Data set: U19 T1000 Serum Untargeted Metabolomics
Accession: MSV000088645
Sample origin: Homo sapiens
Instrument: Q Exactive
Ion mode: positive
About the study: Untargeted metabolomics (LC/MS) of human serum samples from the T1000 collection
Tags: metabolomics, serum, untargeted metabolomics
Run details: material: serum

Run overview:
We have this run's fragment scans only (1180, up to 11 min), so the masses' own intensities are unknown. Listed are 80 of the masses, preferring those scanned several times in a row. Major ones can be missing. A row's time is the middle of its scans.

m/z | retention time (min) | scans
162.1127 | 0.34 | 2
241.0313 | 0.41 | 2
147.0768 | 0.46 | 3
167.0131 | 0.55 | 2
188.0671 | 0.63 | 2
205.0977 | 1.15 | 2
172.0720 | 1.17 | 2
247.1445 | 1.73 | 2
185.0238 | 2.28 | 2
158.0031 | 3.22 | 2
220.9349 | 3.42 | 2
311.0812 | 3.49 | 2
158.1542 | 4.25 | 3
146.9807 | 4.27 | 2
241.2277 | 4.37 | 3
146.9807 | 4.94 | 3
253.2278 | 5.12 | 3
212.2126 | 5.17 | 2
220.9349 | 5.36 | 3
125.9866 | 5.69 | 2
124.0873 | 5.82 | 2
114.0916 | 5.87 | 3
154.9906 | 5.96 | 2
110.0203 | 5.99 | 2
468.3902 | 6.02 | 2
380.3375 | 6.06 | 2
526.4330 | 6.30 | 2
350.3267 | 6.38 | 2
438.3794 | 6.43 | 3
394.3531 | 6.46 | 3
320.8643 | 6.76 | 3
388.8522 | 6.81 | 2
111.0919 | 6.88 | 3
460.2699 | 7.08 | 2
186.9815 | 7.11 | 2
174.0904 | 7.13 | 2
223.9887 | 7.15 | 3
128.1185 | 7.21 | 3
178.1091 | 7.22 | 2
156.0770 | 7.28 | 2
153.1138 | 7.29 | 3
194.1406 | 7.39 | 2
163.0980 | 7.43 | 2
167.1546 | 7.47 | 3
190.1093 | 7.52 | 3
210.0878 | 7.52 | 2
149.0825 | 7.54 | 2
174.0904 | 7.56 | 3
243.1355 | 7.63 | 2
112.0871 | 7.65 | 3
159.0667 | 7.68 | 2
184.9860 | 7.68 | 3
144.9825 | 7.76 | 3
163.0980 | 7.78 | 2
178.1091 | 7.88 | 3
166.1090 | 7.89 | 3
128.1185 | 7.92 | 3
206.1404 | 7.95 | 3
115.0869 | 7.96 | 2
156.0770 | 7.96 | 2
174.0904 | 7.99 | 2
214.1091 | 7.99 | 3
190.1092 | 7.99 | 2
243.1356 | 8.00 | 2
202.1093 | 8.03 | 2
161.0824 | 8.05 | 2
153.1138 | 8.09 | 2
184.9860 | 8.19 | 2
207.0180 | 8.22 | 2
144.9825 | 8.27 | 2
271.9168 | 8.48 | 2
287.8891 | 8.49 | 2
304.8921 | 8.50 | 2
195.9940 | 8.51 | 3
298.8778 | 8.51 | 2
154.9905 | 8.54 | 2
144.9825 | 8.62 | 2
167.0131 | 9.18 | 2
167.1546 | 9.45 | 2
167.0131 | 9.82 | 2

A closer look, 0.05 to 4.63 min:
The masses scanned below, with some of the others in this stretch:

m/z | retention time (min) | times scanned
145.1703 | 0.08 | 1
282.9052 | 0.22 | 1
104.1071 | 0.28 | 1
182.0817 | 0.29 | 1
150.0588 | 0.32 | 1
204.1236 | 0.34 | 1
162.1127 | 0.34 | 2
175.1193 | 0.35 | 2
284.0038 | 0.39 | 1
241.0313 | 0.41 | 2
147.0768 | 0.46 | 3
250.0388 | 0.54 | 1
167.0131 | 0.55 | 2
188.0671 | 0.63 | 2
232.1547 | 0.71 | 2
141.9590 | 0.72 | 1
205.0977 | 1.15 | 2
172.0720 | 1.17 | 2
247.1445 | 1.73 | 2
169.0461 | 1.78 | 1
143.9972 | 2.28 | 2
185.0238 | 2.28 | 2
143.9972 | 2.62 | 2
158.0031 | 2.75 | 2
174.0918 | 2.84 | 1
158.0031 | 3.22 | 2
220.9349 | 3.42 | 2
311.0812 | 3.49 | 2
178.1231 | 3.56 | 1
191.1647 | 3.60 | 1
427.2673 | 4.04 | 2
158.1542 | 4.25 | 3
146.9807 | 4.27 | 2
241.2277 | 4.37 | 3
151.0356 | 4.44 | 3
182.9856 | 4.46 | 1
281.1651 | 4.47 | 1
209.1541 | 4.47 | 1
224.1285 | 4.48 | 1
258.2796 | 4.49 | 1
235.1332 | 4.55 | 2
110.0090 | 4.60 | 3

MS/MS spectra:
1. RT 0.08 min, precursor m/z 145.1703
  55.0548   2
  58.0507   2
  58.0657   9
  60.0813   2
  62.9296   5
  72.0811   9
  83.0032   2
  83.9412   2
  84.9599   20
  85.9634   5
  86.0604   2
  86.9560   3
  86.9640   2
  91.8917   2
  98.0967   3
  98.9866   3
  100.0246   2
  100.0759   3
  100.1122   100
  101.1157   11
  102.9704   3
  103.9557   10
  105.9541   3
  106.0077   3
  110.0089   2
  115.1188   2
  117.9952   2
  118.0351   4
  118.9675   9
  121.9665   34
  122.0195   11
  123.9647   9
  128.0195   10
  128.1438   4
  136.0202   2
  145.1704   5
Ion C8H21N2+, likely [M+H]+ of C8H20N2; structure open. Estimated probability 0.91. Class: Organonitrogen compounds.
Annotated peaks: 58.0657 C3H8N+; 72.0811 C4H10N+; 100.1122 C6H14N+; 128.1438 C8H18N+; 145.1704 C8H21N2+ precursor
Possible structures for C8H20N2 [M+H]+ (probability): N,N'-diethylbutane-1,4-diamine, CCNCCCCNCC 0.32; not listed 0.68

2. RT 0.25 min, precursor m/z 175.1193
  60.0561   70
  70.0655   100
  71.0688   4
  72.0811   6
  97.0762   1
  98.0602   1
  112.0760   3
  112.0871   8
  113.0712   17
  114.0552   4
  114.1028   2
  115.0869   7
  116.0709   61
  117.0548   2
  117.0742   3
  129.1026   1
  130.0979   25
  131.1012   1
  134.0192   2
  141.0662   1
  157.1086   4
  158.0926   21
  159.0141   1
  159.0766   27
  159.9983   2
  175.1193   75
Arginine, C6H14N4O2, [M+H]+, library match (level 2). SMILES N=C(N)NCCCC(N)C(=O)O. (Organic acids and derivatives / Carboxylic acids and derivatives).
Annotated peaks: 70.0655 C4H8N+; 72.0811 C4H10N+; 112.0871 C5H10N3+; 113.0712 C5H9N2O+; 114.1028 C5H12N3+; 115.0869 C5H11N2O+; 116.0709 C5H10NO2+ (*CCCC(N)C(=O)O); 130.0979 C5H12N3O+; 157.1086 C6H13N4O+; 158.0926 C6H12N3O2+; 175.1193 C6H15N4O2+ precursor

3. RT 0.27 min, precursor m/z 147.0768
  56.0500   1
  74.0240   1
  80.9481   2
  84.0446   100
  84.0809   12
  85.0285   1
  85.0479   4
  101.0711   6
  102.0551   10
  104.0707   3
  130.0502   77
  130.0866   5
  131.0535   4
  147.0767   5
Level 2: Glutamine | C5H10N2O3 | [M+H]+ | NC(=O)CCC(N)C(=O)O. Class: Organic acids and derivatives > Carboxylic acids and derivatives.
Annotated peaks: 56.0500 C3H6N+; 84.0446 C4H6NO+; 85.0285 C4H5O2+; 101.0711 C4H9N2O+; 102.0551 C4H8NO2+; 130.0502 C5H8NO3+; 147.0767 C5H11N2O3+ precursor

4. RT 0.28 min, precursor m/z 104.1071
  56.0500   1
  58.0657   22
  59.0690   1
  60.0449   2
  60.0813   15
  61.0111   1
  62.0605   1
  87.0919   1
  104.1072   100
Choline, C[N+](C)(C)CCO; C5H14NO, [M]+. No standard was run. Estimated probability 0.92. Class: Organonitrogen compounds.
Annotated peaks: 58.0657 C3H8N+ dimethyliminium; 60.0449 C2H6NO+; 60.0813 C3H10N+ protonated trimethylamine; 104.1072 C5H14NO+ precursor
Possible structures for C5H14NO [M]+ (probability): Choline, C[N+](C)(C)CCO 0.92; not listed 0.08

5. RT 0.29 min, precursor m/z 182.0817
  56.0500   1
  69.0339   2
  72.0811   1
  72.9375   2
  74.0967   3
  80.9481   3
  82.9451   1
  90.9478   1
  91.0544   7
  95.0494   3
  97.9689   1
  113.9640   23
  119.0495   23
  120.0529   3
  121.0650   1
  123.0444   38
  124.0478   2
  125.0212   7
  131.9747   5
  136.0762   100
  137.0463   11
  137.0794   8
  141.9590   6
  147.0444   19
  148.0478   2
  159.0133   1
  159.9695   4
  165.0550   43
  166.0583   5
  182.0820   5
Level 3: C9H11NO3 | [M+H]+ | Tyrosine or isomer | NC(Cc1ccc(O)cc1)C(=O)O. Belongs to Organic acids and derivatives / Carboxylic acids and derivatives.
Annotated peaks: 91.0544 C7H7+; 95.0494 C6H7O+; 119.0495 C8H7O+; 121.0650 C8H9O+; 123.0444 C7H7O2+; 136.0762 C8H10NO+; 147.0444 C9H7O2+; 165.0550 C9H9O3+; 182.0820 C9H12NO3+ precursor

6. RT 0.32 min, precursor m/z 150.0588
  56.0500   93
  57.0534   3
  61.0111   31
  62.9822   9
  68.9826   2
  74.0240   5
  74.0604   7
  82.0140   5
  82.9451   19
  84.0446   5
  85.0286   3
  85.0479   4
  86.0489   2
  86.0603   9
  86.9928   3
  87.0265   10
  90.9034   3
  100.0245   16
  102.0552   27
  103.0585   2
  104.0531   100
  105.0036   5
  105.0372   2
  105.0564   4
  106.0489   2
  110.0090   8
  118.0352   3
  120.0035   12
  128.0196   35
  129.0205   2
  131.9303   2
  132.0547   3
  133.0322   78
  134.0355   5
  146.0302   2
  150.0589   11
Formula C5H11NO2S, ion [M+H]+. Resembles Methionine (CSCCC(N)C(=O)O) but not peak for peak; possibly an isomer. (Organic acids and derivatives > Carboxylic acids and derivatives).
Annotated peaks: 56.0500 C3H6N+; 61.0111 C2H5S+; 74.0240 C2H4NO2+; 74.0604 C3H8NO+; 84.0446 C4H6NO+; 85.0286 C4H5O2+; 87.0265 C4H7S+; 102.0552 C4H8NO2+; 104.0531 C4H10NS+; 105.0372 C4H9OS+; 133.0322 C5H9O2S+; 150.0589 C5H12NO2S+ precursor

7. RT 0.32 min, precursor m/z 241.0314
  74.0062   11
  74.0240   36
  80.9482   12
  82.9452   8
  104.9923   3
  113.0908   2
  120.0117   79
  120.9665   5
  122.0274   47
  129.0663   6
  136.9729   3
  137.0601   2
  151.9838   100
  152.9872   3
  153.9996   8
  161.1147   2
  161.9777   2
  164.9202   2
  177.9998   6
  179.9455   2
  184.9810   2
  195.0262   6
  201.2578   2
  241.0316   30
[M+H]+, C6H12N2O4S2, NC(CSSCC(N)C(=O)O)C(=O)O, Cystine [level 2]. (Organic acids and derivatives > Carboxylic acids and derivatives).
Annotated peaks: 74.0062 C2H4NS+; 74.0240 C2H4NO2+; 120.0117 C3H6NO2S+; 122.0274 C3H8NO2S+; 136.9729 C3H5O2S2+; 151.9838 C3H6NO2S2+; 153.9996 C3H8NO2S2+; 177.9998 C5H8NO2S2+; 195.0262 C5H11N2O2S2+; 241.0316 C6H13N2O4S2+ precursor

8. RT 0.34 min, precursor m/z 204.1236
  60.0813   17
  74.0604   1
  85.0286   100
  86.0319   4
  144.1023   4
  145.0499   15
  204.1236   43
C9H18NO4, seen as [M]+. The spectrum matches Acetylcarnitine, CC(=O)OC(CC(=O)O)C[N+](C)(C)C (MSI level 2). Lipid shorthand: CAR 2:0. Belongs to Fatty Acyls.
Annotated peaks: 60.0813 C3H10N+ protonated trimethylamine; 85.0286 C4H5O2+ acylcarnitine marker; 144.1023 C7H14NO2+; 145.0499 C6H9O4+ (*CC(CC(=O)O)OC(C)=O); 204.1236 C9H18NO4+ precursor

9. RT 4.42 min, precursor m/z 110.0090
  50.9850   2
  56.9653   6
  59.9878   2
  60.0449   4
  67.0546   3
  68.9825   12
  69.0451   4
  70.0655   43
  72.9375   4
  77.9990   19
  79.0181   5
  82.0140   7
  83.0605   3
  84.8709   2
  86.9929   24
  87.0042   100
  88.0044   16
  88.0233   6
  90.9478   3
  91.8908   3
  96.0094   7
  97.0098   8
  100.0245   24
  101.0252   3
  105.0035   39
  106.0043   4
Probably not a sample metabolite as such: magnesium adduct ion, MgC3H4NO2+. Estimated probability 0.78.

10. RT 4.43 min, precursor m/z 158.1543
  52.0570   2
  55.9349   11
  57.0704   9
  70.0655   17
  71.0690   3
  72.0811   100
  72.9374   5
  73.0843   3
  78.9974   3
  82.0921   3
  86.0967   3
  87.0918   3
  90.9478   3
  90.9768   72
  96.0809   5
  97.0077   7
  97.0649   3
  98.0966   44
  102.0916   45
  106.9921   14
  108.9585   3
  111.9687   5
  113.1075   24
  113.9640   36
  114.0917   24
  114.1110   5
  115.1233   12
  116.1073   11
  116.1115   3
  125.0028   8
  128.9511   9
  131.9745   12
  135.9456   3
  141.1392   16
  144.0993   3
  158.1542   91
Ion C9H20NO+, likely [M+H]+ of C9H19NO; structure open. Estimated probability 0.90.
Annotated peaks: 57.0704 C4H9+; 70.0655 C4H8N+; 72.0811 C4H10N+; 96.0809 C6H10N+; 98.0966 C6H12N+; 102.0916 C5H12NO+; 114.0917 C6H12NO+; 116.1073 C6H14NO+; 158.1542 C9H20NO+ precursor
Possible structures for C9H19NO [M+H]+ (probability): N-(2-methylpropyl)pentanamide, CCCCC(=O)NCC(C)C 0.11; 3-methyl-N-(2-methylpropyl)butanamide, CC(C)CNC(=O)CC(C)C 0.08; N,N-dibutylformamide, CCCCN(C=O)CCCC 0.04; not listed 0.77

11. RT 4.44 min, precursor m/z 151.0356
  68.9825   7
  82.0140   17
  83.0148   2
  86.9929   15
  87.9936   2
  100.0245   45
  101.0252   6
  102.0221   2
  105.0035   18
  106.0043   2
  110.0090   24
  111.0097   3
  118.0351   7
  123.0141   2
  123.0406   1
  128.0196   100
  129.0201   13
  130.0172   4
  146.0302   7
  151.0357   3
Probably not a sample metabolite as such: magnesium adduct ion, MgC5H7N2O2+. Estimated probability 0.79.

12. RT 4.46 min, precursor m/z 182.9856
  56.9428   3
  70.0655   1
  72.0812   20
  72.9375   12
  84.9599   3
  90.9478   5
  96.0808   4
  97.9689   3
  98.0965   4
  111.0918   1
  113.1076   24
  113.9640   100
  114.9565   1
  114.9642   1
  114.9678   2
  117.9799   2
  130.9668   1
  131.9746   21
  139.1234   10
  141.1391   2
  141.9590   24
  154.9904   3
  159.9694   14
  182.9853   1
Likely inorganic or metal-containing ion. Estimated probability 0.80.

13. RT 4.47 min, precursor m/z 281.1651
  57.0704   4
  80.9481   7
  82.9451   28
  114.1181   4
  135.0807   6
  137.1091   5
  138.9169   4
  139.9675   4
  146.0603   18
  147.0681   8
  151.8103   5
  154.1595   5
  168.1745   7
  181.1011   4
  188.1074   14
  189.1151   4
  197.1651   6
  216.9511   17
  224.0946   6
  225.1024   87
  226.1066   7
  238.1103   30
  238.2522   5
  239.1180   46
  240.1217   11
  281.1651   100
Tentative composition C18H21N2O+. Estimated probability 0.73.
Annotated peaks: 57.0704 C4H9+; 135.0807 C9H11O+; 146.0603 C9H8NO+; 181.1011 C14H13+; 188.1074 C12H14NO+; 225.1024 C14H13N2O+; 238.1103 C15H14N2O+•; 239.1180 C15H15N2O+; 281.1651 C18H21N2O+ precursor

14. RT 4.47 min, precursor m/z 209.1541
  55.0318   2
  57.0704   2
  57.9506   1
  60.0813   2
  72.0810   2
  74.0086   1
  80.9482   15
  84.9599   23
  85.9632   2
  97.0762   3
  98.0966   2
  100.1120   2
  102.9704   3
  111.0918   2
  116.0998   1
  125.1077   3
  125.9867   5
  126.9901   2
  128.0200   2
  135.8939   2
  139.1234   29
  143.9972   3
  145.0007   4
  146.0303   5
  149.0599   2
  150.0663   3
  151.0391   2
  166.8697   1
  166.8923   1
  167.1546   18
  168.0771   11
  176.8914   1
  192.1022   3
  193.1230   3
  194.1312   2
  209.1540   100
Tentative composition C13H21O2+. Another ion of the same compound would help confirm this.

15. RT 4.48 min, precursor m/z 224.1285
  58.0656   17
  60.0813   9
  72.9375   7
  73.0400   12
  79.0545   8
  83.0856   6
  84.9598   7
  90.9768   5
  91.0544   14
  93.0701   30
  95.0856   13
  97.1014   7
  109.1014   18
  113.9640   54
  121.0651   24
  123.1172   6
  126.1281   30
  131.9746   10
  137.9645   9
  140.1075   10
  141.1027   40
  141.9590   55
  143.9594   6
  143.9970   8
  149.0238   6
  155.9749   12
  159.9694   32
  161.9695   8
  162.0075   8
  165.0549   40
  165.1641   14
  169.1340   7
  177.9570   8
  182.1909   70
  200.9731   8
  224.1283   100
Tentative composition C12H18NO3+. A better scan would help confirm this. Much of the strong signal is not assigned to this ion.

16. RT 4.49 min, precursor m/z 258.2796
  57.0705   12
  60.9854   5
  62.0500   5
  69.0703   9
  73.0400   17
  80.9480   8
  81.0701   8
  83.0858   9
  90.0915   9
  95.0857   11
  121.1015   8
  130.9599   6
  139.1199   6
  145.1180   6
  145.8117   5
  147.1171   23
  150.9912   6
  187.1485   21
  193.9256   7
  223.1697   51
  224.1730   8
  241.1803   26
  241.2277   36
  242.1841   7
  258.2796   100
Tentative composition C16H36NO+. A better scan would help confirm this. Much of the strong signal is not assigned to this ion.

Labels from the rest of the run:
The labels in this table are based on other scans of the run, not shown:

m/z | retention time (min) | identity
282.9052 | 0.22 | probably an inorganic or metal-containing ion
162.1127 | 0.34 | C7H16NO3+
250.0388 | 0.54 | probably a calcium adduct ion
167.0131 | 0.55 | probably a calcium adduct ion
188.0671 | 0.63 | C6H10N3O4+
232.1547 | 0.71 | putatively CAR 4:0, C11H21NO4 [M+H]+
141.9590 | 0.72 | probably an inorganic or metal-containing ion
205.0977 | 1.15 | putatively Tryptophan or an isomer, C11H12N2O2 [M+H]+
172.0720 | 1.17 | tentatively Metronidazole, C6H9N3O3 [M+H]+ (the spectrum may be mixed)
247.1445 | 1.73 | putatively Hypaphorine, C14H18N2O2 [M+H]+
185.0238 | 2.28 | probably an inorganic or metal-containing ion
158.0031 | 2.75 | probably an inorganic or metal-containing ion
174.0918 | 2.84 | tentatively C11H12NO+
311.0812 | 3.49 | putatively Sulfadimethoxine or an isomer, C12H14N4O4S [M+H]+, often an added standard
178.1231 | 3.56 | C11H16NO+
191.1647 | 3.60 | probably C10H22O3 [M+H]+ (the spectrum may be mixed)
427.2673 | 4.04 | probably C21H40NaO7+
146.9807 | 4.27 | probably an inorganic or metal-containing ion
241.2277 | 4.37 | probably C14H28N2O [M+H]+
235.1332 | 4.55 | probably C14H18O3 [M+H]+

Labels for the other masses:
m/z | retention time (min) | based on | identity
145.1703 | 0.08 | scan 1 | probably C8H20N2 [M+H]+
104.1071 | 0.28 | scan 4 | Choline, C5H14NO [M]+
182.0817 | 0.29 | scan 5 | tentatively Tyrosine or an isomer, C9H11NO3 [M+H]+
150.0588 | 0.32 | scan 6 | tentatively Methionine or an isomer, C5H11NO2S [M+H]+
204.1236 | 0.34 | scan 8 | putatively Acetylcarnitine, C9H18NO4 [M]+
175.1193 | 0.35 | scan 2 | putatively Arginine, C6H14N4O2 [M+H]+
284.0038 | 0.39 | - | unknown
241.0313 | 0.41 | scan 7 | putatively Cystine, C6H12N2O4S2 [M+H]+
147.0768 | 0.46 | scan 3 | putatively Glutamine, C5H10N2O3 [M+H]+
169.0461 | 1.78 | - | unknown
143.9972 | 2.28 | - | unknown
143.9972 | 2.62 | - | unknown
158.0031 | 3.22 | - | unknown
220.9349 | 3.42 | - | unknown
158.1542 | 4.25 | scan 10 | probably C9H19NO [M+H]+
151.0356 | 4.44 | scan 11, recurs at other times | probably a magnesium adduct ion (perhaps background, or a peak's tail)
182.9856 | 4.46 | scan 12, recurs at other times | probably an inorganic or metal-containing ion (perhaps background, or a peak's tail)
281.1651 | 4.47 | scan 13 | tentatively C18H21N2O+
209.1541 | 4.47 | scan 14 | tentatively C13H21O2+
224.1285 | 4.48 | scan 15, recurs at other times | tentatively C12H18NO3+ (the spectrum may be mixed) (perhaps background, or a peak's tail)
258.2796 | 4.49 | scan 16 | tentatively C16H36NO+ (the spectrum may be mixed)
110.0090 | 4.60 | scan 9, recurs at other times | probably a magnesium adduct ion (perhaps background, or a peak's tail)